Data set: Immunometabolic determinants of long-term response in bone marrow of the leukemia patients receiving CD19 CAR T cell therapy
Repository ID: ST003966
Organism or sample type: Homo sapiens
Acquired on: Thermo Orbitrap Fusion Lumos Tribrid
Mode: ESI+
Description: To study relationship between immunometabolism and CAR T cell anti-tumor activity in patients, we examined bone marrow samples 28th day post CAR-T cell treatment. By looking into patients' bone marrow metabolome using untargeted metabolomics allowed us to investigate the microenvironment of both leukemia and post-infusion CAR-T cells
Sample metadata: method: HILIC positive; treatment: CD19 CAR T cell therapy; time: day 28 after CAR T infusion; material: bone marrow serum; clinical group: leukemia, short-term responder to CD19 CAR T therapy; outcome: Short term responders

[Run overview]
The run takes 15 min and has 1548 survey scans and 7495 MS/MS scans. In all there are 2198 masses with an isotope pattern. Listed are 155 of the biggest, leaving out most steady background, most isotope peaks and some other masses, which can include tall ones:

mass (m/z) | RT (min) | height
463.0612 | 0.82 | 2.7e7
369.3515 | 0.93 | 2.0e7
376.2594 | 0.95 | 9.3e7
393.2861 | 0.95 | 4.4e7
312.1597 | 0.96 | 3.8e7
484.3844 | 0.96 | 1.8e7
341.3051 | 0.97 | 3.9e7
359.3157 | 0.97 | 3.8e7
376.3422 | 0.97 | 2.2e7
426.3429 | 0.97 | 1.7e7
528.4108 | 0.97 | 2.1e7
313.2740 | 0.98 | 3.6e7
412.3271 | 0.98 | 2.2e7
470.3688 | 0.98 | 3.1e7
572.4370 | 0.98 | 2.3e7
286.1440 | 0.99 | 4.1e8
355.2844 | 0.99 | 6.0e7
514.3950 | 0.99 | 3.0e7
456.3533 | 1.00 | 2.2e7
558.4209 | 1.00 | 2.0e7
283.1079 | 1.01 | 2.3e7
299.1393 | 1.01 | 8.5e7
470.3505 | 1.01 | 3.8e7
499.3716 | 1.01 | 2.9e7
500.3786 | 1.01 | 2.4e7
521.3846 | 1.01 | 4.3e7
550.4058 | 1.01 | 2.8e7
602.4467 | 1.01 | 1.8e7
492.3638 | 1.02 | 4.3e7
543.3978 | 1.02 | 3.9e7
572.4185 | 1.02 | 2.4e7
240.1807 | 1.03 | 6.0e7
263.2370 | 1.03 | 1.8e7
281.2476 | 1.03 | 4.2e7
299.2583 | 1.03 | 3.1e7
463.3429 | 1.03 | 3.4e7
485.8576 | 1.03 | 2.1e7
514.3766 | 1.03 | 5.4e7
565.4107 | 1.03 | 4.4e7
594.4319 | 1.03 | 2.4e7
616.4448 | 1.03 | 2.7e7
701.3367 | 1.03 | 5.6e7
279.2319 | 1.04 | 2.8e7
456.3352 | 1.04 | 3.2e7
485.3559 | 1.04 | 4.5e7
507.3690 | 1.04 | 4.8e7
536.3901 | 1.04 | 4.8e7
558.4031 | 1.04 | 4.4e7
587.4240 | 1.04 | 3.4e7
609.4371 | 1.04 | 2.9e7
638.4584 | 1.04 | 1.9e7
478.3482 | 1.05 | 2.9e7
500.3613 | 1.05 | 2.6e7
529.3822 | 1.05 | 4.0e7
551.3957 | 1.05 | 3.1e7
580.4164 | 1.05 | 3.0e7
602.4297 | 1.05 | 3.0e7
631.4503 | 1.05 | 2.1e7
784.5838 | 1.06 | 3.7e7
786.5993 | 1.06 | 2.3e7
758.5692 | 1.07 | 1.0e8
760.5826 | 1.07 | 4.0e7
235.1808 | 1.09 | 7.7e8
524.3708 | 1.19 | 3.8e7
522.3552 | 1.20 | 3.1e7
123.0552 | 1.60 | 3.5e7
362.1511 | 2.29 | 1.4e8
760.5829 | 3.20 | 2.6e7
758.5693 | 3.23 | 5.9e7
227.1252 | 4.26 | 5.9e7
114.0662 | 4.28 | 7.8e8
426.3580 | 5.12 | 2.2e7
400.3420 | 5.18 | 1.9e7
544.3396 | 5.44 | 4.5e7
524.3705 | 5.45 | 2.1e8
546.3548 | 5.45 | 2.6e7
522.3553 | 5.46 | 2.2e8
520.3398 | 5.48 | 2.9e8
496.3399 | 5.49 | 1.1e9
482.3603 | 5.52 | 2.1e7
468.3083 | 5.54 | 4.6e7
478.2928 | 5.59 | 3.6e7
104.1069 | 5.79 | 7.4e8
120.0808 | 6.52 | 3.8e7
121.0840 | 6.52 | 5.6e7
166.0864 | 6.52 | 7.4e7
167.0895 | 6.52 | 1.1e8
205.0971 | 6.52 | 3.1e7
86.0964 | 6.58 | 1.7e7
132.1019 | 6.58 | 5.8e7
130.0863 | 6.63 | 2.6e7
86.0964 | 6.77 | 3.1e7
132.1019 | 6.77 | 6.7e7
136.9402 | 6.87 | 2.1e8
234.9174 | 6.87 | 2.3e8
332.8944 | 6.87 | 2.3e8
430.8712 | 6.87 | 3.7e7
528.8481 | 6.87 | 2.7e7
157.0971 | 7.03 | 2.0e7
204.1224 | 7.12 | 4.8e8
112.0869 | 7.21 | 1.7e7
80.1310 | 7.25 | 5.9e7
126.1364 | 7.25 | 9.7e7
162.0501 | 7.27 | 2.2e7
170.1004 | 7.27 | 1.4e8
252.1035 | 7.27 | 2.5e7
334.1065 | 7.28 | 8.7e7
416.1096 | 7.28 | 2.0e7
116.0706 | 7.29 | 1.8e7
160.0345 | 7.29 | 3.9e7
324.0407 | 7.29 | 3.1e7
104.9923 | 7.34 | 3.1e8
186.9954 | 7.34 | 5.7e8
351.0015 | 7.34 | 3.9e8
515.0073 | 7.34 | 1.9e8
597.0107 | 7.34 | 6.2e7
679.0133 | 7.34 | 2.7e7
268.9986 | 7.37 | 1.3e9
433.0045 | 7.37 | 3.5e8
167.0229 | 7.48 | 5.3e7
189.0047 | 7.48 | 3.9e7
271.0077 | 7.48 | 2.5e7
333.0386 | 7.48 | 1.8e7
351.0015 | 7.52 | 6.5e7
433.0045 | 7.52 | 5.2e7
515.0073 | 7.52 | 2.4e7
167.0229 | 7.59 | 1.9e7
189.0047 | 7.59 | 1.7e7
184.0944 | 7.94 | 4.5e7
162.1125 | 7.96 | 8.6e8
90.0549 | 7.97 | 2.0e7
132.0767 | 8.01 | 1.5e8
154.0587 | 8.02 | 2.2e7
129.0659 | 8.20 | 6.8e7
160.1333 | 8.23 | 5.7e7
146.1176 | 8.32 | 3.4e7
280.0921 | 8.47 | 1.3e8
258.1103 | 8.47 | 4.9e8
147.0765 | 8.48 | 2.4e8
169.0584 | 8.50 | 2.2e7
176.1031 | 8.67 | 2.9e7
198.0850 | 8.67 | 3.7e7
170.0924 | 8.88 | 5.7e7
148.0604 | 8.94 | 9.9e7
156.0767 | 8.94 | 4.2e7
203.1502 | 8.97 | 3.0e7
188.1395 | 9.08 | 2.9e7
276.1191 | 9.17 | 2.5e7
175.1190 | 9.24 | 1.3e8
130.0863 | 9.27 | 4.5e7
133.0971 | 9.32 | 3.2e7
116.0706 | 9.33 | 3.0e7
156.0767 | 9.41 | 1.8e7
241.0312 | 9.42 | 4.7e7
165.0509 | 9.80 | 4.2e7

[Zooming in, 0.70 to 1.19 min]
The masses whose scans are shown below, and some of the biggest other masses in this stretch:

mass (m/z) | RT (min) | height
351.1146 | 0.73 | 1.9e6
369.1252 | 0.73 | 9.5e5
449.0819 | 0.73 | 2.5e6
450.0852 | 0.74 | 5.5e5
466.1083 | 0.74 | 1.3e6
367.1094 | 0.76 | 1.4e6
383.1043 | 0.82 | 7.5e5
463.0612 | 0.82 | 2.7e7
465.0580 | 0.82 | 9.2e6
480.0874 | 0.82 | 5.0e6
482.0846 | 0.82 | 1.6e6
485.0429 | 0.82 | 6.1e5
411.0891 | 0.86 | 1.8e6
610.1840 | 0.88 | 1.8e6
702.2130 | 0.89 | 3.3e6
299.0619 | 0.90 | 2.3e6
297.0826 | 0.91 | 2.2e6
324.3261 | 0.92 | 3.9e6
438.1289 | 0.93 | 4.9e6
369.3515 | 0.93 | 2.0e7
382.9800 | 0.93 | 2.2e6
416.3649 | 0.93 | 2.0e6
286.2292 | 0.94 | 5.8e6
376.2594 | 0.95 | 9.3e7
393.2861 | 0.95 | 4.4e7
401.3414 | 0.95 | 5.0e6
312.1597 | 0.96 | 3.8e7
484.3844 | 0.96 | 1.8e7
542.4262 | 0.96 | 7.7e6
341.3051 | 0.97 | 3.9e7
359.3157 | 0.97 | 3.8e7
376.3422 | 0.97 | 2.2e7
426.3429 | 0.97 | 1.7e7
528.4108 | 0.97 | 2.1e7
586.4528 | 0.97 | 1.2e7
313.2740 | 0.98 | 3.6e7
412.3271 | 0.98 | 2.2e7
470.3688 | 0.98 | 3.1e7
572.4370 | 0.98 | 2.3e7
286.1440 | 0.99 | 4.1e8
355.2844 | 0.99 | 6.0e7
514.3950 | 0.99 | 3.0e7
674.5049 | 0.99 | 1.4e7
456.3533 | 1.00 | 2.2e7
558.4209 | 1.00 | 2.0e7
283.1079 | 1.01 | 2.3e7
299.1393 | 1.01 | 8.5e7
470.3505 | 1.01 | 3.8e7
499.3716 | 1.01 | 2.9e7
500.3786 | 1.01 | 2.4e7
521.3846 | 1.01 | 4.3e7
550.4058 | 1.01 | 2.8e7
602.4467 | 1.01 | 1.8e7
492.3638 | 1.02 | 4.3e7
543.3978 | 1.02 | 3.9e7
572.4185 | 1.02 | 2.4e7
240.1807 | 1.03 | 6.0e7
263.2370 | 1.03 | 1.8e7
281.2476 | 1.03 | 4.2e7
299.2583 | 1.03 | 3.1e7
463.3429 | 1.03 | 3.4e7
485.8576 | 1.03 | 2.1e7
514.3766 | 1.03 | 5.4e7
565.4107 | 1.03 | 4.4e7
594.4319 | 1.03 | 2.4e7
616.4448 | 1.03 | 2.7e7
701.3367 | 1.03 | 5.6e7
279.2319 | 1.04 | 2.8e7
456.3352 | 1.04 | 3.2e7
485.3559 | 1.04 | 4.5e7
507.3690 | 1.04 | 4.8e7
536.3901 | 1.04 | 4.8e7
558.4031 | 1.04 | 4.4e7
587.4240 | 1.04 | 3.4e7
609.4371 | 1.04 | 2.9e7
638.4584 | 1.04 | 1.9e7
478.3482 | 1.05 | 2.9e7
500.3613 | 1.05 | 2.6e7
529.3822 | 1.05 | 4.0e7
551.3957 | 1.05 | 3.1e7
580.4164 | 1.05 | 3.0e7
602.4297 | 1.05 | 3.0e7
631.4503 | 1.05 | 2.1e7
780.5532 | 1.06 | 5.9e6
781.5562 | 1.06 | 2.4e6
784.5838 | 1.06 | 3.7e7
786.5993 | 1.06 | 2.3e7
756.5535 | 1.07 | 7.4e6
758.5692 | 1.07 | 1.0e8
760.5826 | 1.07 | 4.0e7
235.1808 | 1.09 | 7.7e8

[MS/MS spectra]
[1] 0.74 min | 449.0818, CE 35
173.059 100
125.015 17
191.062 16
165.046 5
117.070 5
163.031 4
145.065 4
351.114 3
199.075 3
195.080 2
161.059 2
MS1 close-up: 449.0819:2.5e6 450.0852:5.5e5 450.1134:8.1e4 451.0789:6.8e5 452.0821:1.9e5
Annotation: [M+H]+ of C22H21ClO6S; a weak lead is Cc1cc2oc(=O)cc(COC(=O)c3cc(S(C)(=O)=O)ccc3Cl)c2cc1C(C)C or something close to it.
Annotated peaks: 117.070: C9H9+; 125.015: C7H6Cl+; 163.031: C10H8Cl+; 165.046: C10H10Cl+; 173.059: C11H9O2+; 191.062: C12H12Cl+

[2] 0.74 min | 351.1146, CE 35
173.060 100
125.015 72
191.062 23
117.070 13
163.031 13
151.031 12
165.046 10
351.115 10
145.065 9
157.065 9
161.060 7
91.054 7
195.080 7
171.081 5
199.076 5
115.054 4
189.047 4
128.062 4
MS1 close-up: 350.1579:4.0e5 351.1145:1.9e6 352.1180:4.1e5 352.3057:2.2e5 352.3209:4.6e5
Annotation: Best ion formula, uncertain: C22H20ClO2+. This ion alone may not settle the call.
Annotated peaks: 91.054: C7H7+; 115.054: C9H7+; 117.070: C9H9+; 125.015: C7H6Cl+; 145.065: C10H9O+; 151.031: C9H8Cl+; 157.065: C11H9O+; 161.060: C10H9O2+; 163.031: C10H8Cl+; 165.046: C10H10Cl+; 171.081: C12H11O+; 173.060: C11H9O2+; 191.062: C12H12Cl+; 195.080: C14H11O+; 351.115: C22H20ClO2+ precursor

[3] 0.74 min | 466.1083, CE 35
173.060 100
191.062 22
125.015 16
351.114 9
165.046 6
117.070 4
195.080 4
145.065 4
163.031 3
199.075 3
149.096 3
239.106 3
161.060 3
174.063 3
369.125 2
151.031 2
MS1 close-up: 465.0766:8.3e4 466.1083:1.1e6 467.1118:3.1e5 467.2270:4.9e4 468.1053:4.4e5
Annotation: Appears at about the same time as scan 1, and together they fit one molecule, C22H21ClO6S, as [M+H]+ there and [M+NH4]+ here. The ion is then C22H25ClNO6S+.
Annotated peaks: 125.015: C7H6Cl+; 165.046: C10H10Cl+; 173.060: C11H9O2+; 191.062: C12H12Cl+

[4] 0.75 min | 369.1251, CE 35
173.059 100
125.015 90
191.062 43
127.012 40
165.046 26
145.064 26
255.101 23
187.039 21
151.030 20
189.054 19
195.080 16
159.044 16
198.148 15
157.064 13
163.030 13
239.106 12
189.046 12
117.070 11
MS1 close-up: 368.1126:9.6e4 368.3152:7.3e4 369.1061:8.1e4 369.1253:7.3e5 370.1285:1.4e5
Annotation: Best ion formula, uncertain: C22H22ClO3+.
Annotated peaks: 117.070: C9H9+; 125.015: C7H6Cl+; 145.064: C10H9O+; 151.030: C9H8Cl+; 157.064: C11H9O+; 159.044: C10H7O2+; 163.030: C10H8Cl+; 165.046: C10H10Cl+; 173.059: C11H9O2+; 187.039: C11H7O3+; 189.046: C12H10Cl+; 189.054: C11H9O3+; 191.062: C12H12Cl+; 195.080: C14H11O+; 239.106: C16H15O2+; 255.101: C16H15O3+

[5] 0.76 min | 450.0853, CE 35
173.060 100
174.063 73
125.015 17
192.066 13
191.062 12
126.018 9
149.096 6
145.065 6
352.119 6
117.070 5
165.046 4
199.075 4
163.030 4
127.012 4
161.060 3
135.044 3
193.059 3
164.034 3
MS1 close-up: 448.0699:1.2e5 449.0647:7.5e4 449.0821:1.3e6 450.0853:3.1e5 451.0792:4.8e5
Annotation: [M+H]+ of C22H21ClO6S; a weak lead is Cc1cc2oc(=O)cc(COC(=O)c3cc(S(C)(=O)=O)ccc3Cl)c2cc1C(C)C or something close to it. The selected precursor is its M+1 isotope peak.

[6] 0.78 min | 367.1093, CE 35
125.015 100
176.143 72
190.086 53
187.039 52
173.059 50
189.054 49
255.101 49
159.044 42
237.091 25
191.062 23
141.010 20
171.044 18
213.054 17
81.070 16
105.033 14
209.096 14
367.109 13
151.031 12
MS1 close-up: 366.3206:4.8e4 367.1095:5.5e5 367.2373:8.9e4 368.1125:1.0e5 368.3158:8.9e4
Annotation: [M+H]+ of C22H19ClO3; best candidate, uncertain: Atovaquone, O=C1C(=O)c2ccccc2C(O)=C1C1CCC(c2ccc(Cl)cc2)CC1. Class: Naphthalenes.
Annotated peaks: 81.070: C6H9+; 105.033: C7H5O+; 125.015: C7H6Cl+; 141.010: C7H6ClO+; 151.031: C9H8Cl+; 159.044: C10H7O2+; 171.044: C11H7O2+; 173.059: C11H9O2+; 187.039: C11H7O3+; 189.054: C11H9O3+; 191.062: C12H12Cl+; 209.096: C15H13O+; 213.054: C13H9O3+; 237.091: C16H13O2+; 255.101: C16H15O3+; 367.109: C22H20ClO3+ precursor
Chance of each structure for C22H19ClO3 [M+H]+: Atovaquone, O=C1C(=O)c2ccccc2C(O)=C1C1CCC(c2ccc(Cl)cc2)CC1 (64%); O=C1OC(=CC2CCC(c3ccc(Cl)cc3)CC2)C(=O)c2ccccc21 (5%); none of these (31%)

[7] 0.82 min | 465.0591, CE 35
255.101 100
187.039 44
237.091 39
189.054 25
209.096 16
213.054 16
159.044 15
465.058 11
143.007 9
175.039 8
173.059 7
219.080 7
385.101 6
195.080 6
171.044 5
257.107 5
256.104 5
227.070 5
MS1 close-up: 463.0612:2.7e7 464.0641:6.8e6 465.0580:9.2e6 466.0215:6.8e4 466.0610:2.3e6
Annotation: No formula scored well. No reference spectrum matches.

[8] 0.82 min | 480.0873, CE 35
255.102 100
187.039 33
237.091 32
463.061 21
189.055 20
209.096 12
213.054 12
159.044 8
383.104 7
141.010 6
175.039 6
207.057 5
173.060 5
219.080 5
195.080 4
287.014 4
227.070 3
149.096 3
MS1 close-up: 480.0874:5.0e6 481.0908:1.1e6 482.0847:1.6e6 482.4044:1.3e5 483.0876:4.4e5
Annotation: Tentative formulas, best first: C22H23ClNO7S+, score 0.20. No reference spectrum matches.

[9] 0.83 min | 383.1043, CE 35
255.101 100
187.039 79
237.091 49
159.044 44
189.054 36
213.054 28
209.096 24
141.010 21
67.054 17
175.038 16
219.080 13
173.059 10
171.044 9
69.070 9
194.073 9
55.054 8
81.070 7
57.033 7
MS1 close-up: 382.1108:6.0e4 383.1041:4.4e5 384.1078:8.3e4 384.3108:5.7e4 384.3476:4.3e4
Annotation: C22H20ClO4+; most likely C22H19ClO4 as [M+H]+. No structure assigned.
Annotated peaks: 55.054: C4H7+; 57.033: C3H5O+; 67.054: C5H7+; 69.070: C5H9+; 81.070: C6H9+; 141.010: C7H6ClO+; 159.044: C10H7O2+; 171.044: C11H7O2+; 173.059: C11H9O2+; 175.038: C10H7O3+; 187.039: C11H7O3+; 189.054: C11H9O3+; 209.096: C15H13O+; 213.054: C13H9O3+; 219.080: C16H11O+; 237.091: C16H13O2+; 255.101: C16H15O3+
Chance of each structure for C22H19ClO4 [M+H]+: O=C1C(=O)c2ccccc2C(O)=C1C1CCC(Oc2ccc(Cl)cc2)CC1 (in silico) (13%); none of these (87%)

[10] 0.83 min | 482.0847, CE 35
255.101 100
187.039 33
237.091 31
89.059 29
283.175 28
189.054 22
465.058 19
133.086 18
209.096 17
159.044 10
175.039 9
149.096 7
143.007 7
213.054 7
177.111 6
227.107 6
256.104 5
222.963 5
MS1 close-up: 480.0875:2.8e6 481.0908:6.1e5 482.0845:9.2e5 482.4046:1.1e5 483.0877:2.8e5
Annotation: Mass differences fit NH3 to 465.058. By mass alone: 133.086 C6H13O3+, 89.059 C4H9O2+. No formula scored well. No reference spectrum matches.

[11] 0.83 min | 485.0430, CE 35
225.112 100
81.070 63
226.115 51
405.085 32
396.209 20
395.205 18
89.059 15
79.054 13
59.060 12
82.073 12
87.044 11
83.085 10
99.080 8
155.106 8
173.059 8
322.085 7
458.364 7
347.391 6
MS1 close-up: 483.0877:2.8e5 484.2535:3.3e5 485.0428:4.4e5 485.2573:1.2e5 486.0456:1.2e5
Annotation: Mass differences fit SO3 to 405.085. By mass alone: 155.106 C9H15O2+, 99.080 C6H11O+, 89.059 C4H9O2+, 87.044 C4H7O2+, 83.085 C6H11+, 81.070 C6H9+, 79.054 C6H7+, 59.060 C2H7N2+. No formula scored well. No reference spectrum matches.

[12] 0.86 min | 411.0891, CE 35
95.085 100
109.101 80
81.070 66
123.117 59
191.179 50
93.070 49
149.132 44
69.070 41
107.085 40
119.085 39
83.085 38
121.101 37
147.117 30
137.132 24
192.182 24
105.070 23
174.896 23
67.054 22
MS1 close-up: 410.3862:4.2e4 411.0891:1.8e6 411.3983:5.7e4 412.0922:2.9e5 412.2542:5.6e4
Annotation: By mass alone: 149.132 C11H17+, 137.132 C10H17+, 123.117 C9H15+, 121.101 C9H13+, 119.085 C9H11+, 109.101 C8H13+, 107.085 C8H11+, 105.070 C8H9+, 95.085 C7H11+, 93.070 C7H9+, 83.085 C6H11+, 81.070 C6H9+, 69.070 C5H9+, 67.054 C5H7+. No formula scored well. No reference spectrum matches.

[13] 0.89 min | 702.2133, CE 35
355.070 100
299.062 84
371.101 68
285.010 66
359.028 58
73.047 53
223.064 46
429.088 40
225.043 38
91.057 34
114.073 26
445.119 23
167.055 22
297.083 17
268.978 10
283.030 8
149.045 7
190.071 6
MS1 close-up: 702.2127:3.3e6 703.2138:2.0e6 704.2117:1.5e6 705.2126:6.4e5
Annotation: Reads as siloxane background ion.

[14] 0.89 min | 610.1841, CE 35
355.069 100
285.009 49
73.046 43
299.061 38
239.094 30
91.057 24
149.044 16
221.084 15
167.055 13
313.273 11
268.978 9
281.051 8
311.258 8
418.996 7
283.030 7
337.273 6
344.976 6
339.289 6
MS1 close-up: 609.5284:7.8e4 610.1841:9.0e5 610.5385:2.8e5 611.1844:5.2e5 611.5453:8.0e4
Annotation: Reads as siloxane background ion.

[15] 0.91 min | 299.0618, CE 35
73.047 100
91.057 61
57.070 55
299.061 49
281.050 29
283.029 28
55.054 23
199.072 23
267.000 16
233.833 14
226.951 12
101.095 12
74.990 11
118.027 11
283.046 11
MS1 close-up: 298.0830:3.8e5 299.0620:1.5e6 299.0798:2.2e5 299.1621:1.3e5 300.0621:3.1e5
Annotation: Mass differences fit H2O to 281.050. By mass alone: 57.070 C4H9+, 55.054 C4H7+. No formula scored well. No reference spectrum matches.

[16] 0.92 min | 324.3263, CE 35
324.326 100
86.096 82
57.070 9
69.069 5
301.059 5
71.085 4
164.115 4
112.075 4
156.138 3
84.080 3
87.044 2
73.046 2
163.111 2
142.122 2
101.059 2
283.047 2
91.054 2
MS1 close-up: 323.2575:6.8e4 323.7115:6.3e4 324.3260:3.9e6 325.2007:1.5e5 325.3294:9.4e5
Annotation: Best ion formula, uncertain: C21H42NO+.
Annotated peaks: 57.070: C4H9+; 69.069: C5H9+; 71.085: C5H11+; 86.096: C5H12N+; 112.075: C6H10NO+; 156.138: C9H18NO+; 324.326: C21H42NO+ precursor

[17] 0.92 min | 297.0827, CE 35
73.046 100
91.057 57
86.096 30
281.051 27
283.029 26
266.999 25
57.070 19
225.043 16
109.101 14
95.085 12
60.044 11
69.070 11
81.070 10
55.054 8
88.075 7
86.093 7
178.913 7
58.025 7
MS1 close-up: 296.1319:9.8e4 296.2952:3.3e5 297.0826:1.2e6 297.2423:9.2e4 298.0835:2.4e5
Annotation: Reads as siloxane background ion.

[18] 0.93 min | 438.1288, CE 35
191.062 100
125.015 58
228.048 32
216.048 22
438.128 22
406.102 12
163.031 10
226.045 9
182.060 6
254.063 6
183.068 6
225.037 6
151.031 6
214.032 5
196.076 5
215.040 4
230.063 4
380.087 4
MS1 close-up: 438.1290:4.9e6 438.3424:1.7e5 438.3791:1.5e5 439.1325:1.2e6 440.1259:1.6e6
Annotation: Mass differences fit CH4O to 406.102. Tentative formulas, best first: C19H26ClNNaO7+, score 0.23. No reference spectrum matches.

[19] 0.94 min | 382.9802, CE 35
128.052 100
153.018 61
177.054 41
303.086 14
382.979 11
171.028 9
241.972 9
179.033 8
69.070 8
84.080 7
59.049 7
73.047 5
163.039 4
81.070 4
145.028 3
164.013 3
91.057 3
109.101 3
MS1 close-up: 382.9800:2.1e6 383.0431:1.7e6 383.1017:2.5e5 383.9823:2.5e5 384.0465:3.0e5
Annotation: By mass alone: 171.028 C7H7O5+, 84.080 C5H10N+, 69.070 C5H9+, 59.049 C3H7O+. No formula scored well. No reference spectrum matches. The spectrum may be mixed.

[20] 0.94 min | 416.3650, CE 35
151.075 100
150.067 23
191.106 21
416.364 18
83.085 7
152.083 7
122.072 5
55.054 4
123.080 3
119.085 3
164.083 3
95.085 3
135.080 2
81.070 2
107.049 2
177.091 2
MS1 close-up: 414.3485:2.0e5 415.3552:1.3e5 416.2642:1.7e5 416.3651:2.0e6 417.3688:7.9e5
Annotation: By mass alone: 151.075 C9H11O2+, 83.085 C6H11+. Tentative formulas, best first: C24H51NO2P+, score 0.11. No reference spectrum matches.

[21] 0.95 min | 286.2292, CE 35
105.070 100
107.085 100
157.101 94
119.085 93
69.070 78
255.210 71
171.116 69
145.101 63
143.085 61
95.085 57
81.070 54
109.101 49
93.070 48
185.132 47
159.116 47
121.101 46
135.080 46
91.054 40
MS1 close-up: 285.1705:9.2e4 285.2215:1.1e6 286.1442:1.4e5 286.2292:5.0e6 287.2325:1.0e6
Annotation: By mass alone: 171.116 C13H15+, 159.116 C12H15+, 157.101 C12H13+, 145.101 C11H13+, 143.085 C11H11+, 121.101 C9H13+, 119.085 C9H11+, 109.101 C8H13+, 107.085 C8H11+, 105.070 C8H9+, 95.085 C7H11+, 93.070 C7H9+, 91.054 C7H7+, 81.070 C6H9+, 69.070 C5H9+. No formula scored well. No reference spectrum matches.

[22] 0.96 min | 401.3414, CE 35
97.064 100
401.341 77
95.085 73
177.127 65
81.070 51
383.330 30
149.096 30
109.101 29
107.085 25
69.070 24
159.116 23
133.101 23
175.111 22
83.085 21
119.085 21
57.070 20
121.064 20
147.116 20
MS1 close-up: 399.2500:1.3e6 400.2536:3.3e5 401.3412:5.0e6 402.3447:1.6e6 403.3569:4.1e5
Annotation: [M+H]+ of C27H44O2; best candidate, uncertain: 7-alpha-hydroxy-4-cholesten-3-one, CC(C)CCCC(C)C1CCC2C3C(O)CC4=CC(=O)CCC4(C)C3CCC12C. Class: Steroids and steroid derivatives.
Annotated peaks: 57.070: C4H9+; 69.070: C5H9+; 81.070: C6H9+; 83.085: C6H11+; 95.085: C7H11+; 97.064: C6H9O+; 107.085: C8H11+; 109.101: C8H13+; 119.085: C9H11+; 121.064: C8H9O+; 133.101: C10H13+; 147.116: C11H15+; 149.096: C10H13O+; 159.116: C12H15+; 175.111: C12H15O+; 177.127: C12H17O+; 383.330: C27H43O+; 401.341: C27H45O2+ precursor
Chance of each structure for C27H44O2 [M+H]+: 7-alpha-hydroxy-4-cholesten-3-one, CC(C)CCCC(C)C1CCC2C3C(O)CC4=CC(=O)CCC4(C)C3CCC12C (51%); CC(C)CCCC(C)C1CC(O)C2C3CC=C4CC(=O)CCC4(C)C3CCC12C (8%); CC(C)CCCC(C)C1CCC2C3CC(O)C4=CC(=O)CCC4(C)C3CCC12C (6%); CC(C)CCCC(C)C1CCC2C3CCC4=CC(=O)CCC4(C)C3C(O)CC12C (5%); CC(C)CCCC(C)C1CCC2C3CCC4=CC(=O)CC(O)C4(C)C3CCC12C (4%); none of these (26%)

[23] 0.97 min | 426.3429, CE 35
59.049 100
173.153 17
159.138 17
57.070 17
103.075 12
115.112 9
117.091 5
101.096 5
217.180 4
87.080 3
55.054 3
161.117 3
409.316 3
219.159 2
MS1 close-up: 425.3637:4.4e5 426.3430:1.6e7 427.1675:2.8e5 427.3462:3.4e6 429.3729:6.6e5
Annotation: C21H48NO7+; most likely C21H44O7 as [M+NH4]+. No structure assigned. Class: Organooxygen compounds.
Annotated peaks: 57.070: C4H9+; 59.049: C3H7O+; 101.096: C6H13O+; 103.075: C5H11O2+; 115.112: C7H15O+; 117.091: C6H13O2+; 159.138: C9H19O2+; 173.153: C10H21O2+; 217.180: C12H25O3+

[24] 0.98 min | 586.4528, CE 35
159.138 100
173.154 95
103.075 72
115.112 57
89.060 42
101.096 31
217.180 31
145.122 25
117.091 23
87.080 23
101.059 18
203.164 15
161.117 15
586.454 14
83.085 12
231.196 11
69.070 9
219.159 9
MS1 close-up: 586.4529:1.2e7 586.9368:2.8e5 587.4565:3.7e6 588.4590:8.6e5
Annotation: C29H64NO10+; most likely C29H60O10 as [M+NH4]+. No structure assigned. Class: Organooxygen compounds.
Annotated peaks: 69.070: C5H9+; 83.085: C6H11+; 87.080: C5H11O+; 89.060: C4H9O2+; 101.059: C5H9O2+; 101.096: C6H13O+; 103.075: C5H11O2+; 115.112: C7H15O+; 117.091: C6H13O2+; 145.122: C8H17O2+; 159.138: C9H19O2+; 161.117: C8H17O3+; 173.154: C10H21O2+; 203.164: C11H23O3+; 217.180: C12H25O3+; 219.159: C11H23O4+; 231.196: C13H27O3+; 586.454: C29H64NO10+ precursor
Chance of each structure for C29H60O10 [M+NH4]+: CCCCOCC(C)OCC(C)OCC(C)OCC(C)OCC(C)OCC(C)OCC(C)OCCOCCO (in silico) (7%); CCCCCCOCCOCCOCCOCCOCCOCCOCCOCCOCCOCC(C)CC (3%); none of these (90%)

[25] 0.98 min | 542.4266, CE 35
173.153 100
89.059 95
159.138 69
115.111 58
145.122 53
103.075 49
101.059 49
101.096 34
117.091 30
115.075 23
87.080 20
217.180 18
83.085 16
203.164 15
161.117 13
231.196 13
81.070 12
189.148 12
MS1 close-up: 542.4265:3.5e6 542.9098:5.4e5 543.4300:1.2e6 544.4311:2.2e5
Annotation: Best ion formula, uncertain: C27H60NO9+. This spectrum alone may not be enough to confirm it.
Annotated peaks: 81.070: C6H9+; 83.085: C6H11+; 87.080: C5H11O+; 89.059: C4H9O2+; 101.059: C5H9O2+; 101.096: C6H13O+; 103.075: C5H11O2+; 115.075: C6H11O2+; 115.111: C7H15O+; 117.091: C6H13O2+; 145.122: C8H17O2+; 159.138: C9H19O2+; 161.117: C8H17O3+; 173.153: C10H21O2+; 189.148: C10H21O3+; 203.164: C11H23O3+; 217.180: C12H25O3+; 231.196: C13H27O3+
Chance of each structure for C27H56O9 [M+NH4]+: CCCOC(C)COC(C)COC(C)COC(C)COC(C)COC(C)COC(C)COC(C)CO (15%); CC(O)COC(C)COC(C)COC(C)COC(C)COC(C)COC(C)COC(C)COC(C)C (in silico) (11%); none of these (74%)

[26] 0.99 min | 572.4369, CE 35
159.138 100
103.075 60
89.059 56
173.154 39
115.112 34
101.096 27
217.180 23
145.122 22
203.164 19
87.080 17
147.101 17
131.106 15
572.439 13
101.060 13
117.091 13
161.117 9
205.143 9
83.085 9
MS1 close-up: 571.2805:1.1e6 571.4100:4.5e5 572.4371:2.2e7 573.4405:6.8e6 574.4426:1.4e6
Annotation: C28H62NO10+; most likely C28H58O10 as [M+NH4]+. No structure assigned. Class: Organooxygen compounds.
Annotated peaks: 83.085: C6H11+; 87.080: C5H11O+; 89.059: C4H9O2+; 101.060: C5H9O2+; 101.096: C6H13O+; 103.075: C5H11O2+; 115.112: C7H15O+; 117.091: C6H13O2+; 131.106: C7H15O2+; 145.122: C8H17O2+; 147.101: C7H15O3+; 159.138: C9H19O2+; 161.117: C8H17O3+; 173.154: C10H21O2+; 203.164: C11H23O3+; 205.143: C10H21O4+; 217.180: C12H25O3+; 572.439: C28H62NO10+ precursor

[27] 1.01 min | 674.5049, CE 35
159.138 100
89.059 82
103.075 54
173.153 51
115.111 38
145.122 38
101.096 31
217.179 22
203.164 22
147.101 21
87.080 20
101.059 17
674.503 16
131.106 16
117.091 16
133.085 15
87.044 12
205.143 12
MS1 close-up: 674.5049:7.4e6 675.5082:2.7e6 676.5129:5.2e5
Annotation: [M+NH4]+ of C33H68O12; a weak lead is CCCCCCCCCCCOCCOCCOCCOCCOCCOCCOCCOCCOCCOCCOCCO or something close to it. Class: Organooxygen compounds.
Annotated peaks: 87.044: C4H7O2+; 87.080: C5H11O+; 89.059: C4H9O2+; 101.059: C5H9O2+; 101.096: C6H13O+; 103.075: C5H11O2+; 115.111: C7H15O+; 117.091: C6H13O2+; 131.106: C7H15O2+; 133.085: C6H13O3+; 145.122: C8H17O2+; 147.101: C7H15O3+; 159.138: C9H19O2+; 173.153: C10H21O2+; 203.164: C11H23O3+; 205.143: C10H21O4+; 217.179: C12H25O3+; 674.503: C33H72NO12+ precursor

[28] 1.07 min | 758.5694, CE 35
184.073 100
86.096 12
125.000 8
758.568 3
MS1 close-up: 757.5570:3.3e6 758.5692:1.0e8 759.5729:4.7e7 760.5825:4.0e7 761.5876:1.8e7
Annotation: [M+H]+ of PC 34:2, C42H80NO8P.
Annotated peaks: 86.096: C5H12N+; 125.000: C2H6O4P+; 184.073: C5H15NO4P+; 758.568: C42H81NO8P+ precursor

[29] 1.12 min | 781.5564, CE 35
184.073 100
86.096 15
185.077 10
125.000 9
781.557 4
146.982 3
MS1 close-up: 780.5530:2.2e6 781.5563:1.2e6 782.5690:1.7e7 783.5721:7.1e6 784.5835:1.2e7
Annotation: [M+H]+ of PC 36:5, C44H78NO8P. The selected precursor is its M+1 isotope peak.

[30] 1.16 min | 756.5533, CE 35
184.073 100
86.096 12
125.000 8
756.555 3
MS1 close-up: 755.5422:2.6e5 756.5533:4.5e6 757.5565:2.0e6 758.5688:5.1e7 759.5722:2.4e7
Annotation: C42H79NO8P+; most likely C42H78NO8P as [M+H]+. No structure assigned. Class: Glycerophospholipids.
Annotated peaks: 86.096: C5H12N+; 125.000: C2H6O4P+; 184.073: C5H15NO4P+; 756.555: C42H79NO8P+ precursor

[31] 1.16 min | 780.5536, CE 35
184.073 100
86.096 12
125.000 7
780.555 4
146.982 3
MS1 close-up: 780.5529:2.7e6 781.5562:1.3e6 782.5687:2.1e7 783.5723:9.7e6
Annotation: Appears at about the same time as scan 28, and together they fit one molecule, C42H80NO8P, as [M+H]+ there and [M+Na]+ here. So this ion is probably C42H80NNaO8P+.
Annotated peaks: 86.096: C5H12N+; 780.555: C42H80NNaO8P+ precursor

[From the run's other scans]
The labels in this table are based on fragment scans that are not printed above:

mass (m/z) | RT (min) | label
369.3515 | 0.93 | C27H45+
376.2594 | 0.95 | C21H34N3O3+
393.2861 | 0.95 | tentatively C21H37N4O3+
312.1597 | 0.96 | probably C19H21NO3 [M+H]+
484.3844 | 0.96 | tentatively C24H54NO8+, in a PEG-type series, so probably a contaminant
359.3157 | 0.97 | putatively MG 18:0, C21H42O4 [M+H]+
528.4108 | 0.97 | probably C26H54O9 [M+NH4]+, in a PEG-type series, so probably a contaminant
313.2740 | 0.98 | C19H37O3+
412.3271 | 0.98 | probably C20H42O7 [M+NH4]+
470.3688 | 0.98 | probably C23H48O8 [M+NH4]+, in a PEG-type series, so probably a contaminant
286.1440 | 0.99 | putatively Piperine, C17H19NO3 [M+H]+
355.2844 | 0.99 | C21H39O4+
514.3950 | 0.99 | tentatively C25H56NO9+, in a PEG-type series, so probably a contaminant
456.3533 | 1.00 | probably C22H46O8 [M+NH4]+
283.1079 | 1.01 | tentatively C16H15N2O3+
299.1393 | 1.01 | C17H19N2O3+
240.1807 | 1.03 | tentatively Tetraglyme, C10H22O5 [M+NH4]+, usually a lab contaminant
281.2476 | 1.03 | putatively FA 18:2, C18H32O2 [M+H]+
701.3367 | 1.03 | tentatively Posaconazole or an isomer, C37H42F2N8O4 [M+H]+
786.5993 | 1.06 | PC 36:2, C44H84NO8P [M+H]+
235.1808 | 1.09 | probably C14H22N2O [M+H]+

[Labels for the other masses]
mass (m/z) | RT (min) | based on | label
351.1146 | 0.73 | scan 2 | tentatively C22H20ClO2+
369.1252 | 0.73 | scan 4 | tentatively C22H22ClO3+
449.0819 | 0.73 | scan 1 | tentatively Cc1cc2oc(=O)cc(COC(=O)c3cc(S(C)(=O)=O)ccc3Cl)c2cc1C(C)C or an isomer, C22H21ClO6S [M+H]+
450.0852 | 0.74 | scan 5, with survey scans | probably an isotope peak of 449.0819
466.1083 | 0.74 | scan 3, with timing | probably [M+NH4]+ of the molecule that gives 449.0819 (C22H21ClO6S)
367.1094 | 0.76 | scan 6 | tentatively Atovaquone, C22H19ClO3 [M+H]+
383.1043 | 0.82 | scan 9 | probably C22H19ClO4 [M+H]+
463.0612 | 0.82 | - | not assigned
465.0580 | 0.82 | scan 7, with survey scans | probably an isotope peak of 463.0612
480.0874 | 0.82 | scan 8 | not assigned
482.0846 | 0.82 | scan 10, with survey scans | probably an isotope peak of 480.0874
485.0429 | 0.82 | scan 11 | not assigned
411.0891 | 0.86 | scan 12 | not assigned
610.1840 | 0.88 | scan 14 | probably a siloxane background ion
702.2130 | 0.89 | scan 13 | probably a siloxane background ion
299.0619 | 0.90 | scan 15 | not assigned
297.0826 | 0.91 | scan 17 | probably a siloxane background ion
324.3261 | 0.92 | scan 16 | tentatively C21H42NO+
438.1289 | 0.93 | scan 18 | not assigned
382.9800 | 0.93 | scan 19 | not assigned
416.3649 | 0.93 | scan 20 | not assigned
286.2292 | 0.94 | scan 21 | not assigned
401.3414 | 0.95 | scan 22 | tentatively 7-alpha-hydroxy-4-cholesten-3-one, C27H44O2 [M+H]+
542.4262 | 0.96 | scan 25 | tentatively C27H60NO9+, in a PEG-type series, so probably a contaminant
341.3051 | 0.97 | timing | probably [M+H-H2O]+ of the molecule that gives 359.3157 (putatively MG 18:0)
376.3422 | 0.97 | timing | probably [M+NH4]+ of the molecule that gives 359.3157 (putatively MG 18:0)
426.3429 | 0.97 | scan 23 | probably C21H44O7 [M+NH4]+, in a PEG-type series, so probably a contaminant
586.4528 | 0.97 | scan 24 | probably C29H60O10 [M+NH4]+, in a PEG-type series, so probably a contaminant
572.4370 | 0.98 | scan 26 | probably C28H58O10 [M+NH4]+, in a PEG-type series, so probably a contaminant
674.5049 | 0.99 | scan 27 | tentatively CCCCCCCCCCCOCCOCCOCCOCCOCCOCCOCCOCCOCCOCCOCCO or an isomer, C33H68O12 [M+NH4]+, usually a lab contaminant
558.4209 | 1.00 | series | likely a PEG-type polymer or detergent, one of a series with steps of C2H4O
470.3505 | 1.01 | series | likely a PEG-type polymer or detergent, one of a series with steps of C2H4O
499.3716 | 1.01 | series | likely a PEG-type polymer or detergent, one of a series with steps of C2H4O
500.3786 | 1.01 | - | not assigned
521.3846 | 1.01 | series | likely a PEG-type polymer or detergent, one of a series with steps of C2H4O
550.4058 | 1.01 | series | likely a PEG-type polymer or detergent, one of a series with steps of C2H4O
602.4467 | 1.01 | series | likely a PEG-type polymer or detergent, one of a series with steps of C2H4O
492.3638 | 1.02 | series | likely a PEG-type polymer or detergent, one of a series with steps of C2H4O
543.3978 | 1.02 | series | likely a PEG-type polymer or detergent, one of a series with steps of C2H4O
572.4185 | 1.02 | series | likely a PEG-type polymer or detergent, one of a series with steps of C2H4O
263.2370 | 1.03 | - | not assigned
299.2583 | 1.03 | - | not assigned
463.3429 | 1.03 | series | likely a PEG-type polymer or detergent, one of a series with steps of C2H4O
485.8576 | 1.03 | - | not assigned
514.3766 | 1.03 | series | likely a PEG-type polymer or detergent, one of a series with steps of C2H4O
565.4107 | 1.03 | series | likely a PEG-type polymer or detergent, one of a series with steps of C2H4O
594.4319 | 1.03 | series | likely a PEG-type polymer or detergent, one of a series with steps of C2H4O
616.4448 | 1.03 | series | likely a PEG-type polymer or detergent, one of a series with steps of C2H4O
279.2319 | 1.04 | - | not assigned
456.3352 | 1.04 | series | likely a PEG-type polymer or detergent, one of a series with steps of C2H4O
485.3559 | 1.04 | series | likely a PEG-type polymer or detergent, one of a series with steps of C2H4O
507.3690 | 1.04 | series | likely a PEG-type polymer or detergent, one of a series with steps of C2H4O
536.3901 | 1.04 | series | likely a PEG-type polymer or detergent, one of a series with steps of C2H4O
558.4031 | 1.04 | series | likely a PEG-type polymer or detergent, one of a series with steps of C2H4O
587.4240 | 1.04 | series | likely a PEG-type polymer or detergent, one of a series with steps of C2H4O
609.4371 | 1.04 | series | likely a PEG-type polymer or detergent, one of a series with steps of C2H4O
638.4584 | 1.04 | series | likely a PEG-type polymer or detergent, one of a series with steps of C2H4O
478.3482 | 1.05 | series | likely a PEG-type polymer or detergent, one of a series with steps of C2H4O
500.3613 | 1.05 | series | likely a PEG-type polymer or detergent, one of a series with steps of C2H4O
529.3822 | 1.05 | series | likely a PEG-type polymer or detergent, one of a series with steps of C2H4O
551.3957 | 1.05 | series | likely a PEG-type polymer or detergent, one of a series with steps of C2H4O
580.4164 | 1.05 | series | likely a PEG-type polymer or detergent, one of a series with steps of C2H4O
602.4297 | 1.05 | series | likely a PEG-type polymer or detergent, one of a series with steps of C2H4O
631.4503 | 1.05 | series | likely a PEG-type polymer or detergent, one of a series with steps of C2H4O
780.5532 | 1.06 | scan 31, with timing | probably [M+Na]+ of the molecule that gives 758.5692 (PC 34:2)
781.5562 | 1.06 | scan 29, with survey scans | probably an isotope peak of 780.5532
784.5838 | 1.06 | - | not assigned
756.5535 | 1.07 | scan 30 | probably C42H78NO8P [M+H]+
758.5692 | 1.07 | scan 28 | PC 34:2, C42H80NO8P [M+H]+
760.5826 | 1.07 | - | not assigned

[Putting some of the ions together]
- At 0.73 min, 2 masses probably come from one molecule, tentatively Cc1cc2oc(=O)cc(COC(=O)c3cc(S(C)(=O)=O)ccc3Cl)c2cc1C(C)C or an isomer (C22H21ClO6S): 449.0819 [M+H]+ and 466.1083 [M+NH4]+.
- At 0.97 min, 3 masses probably come from one molecule, putatively MG 18:0 (C21H42O4): 359.3157 [M+H]+, 376.3422 [M+NH4]+ and 341.3051 [M+H-H2O]+.
- At 1.07 min, 2 masses probably come from one molecule, PC 34:2 (C42H80NO8P): 758.5692 [M+H]+ and 780.5532 [M+Na]+.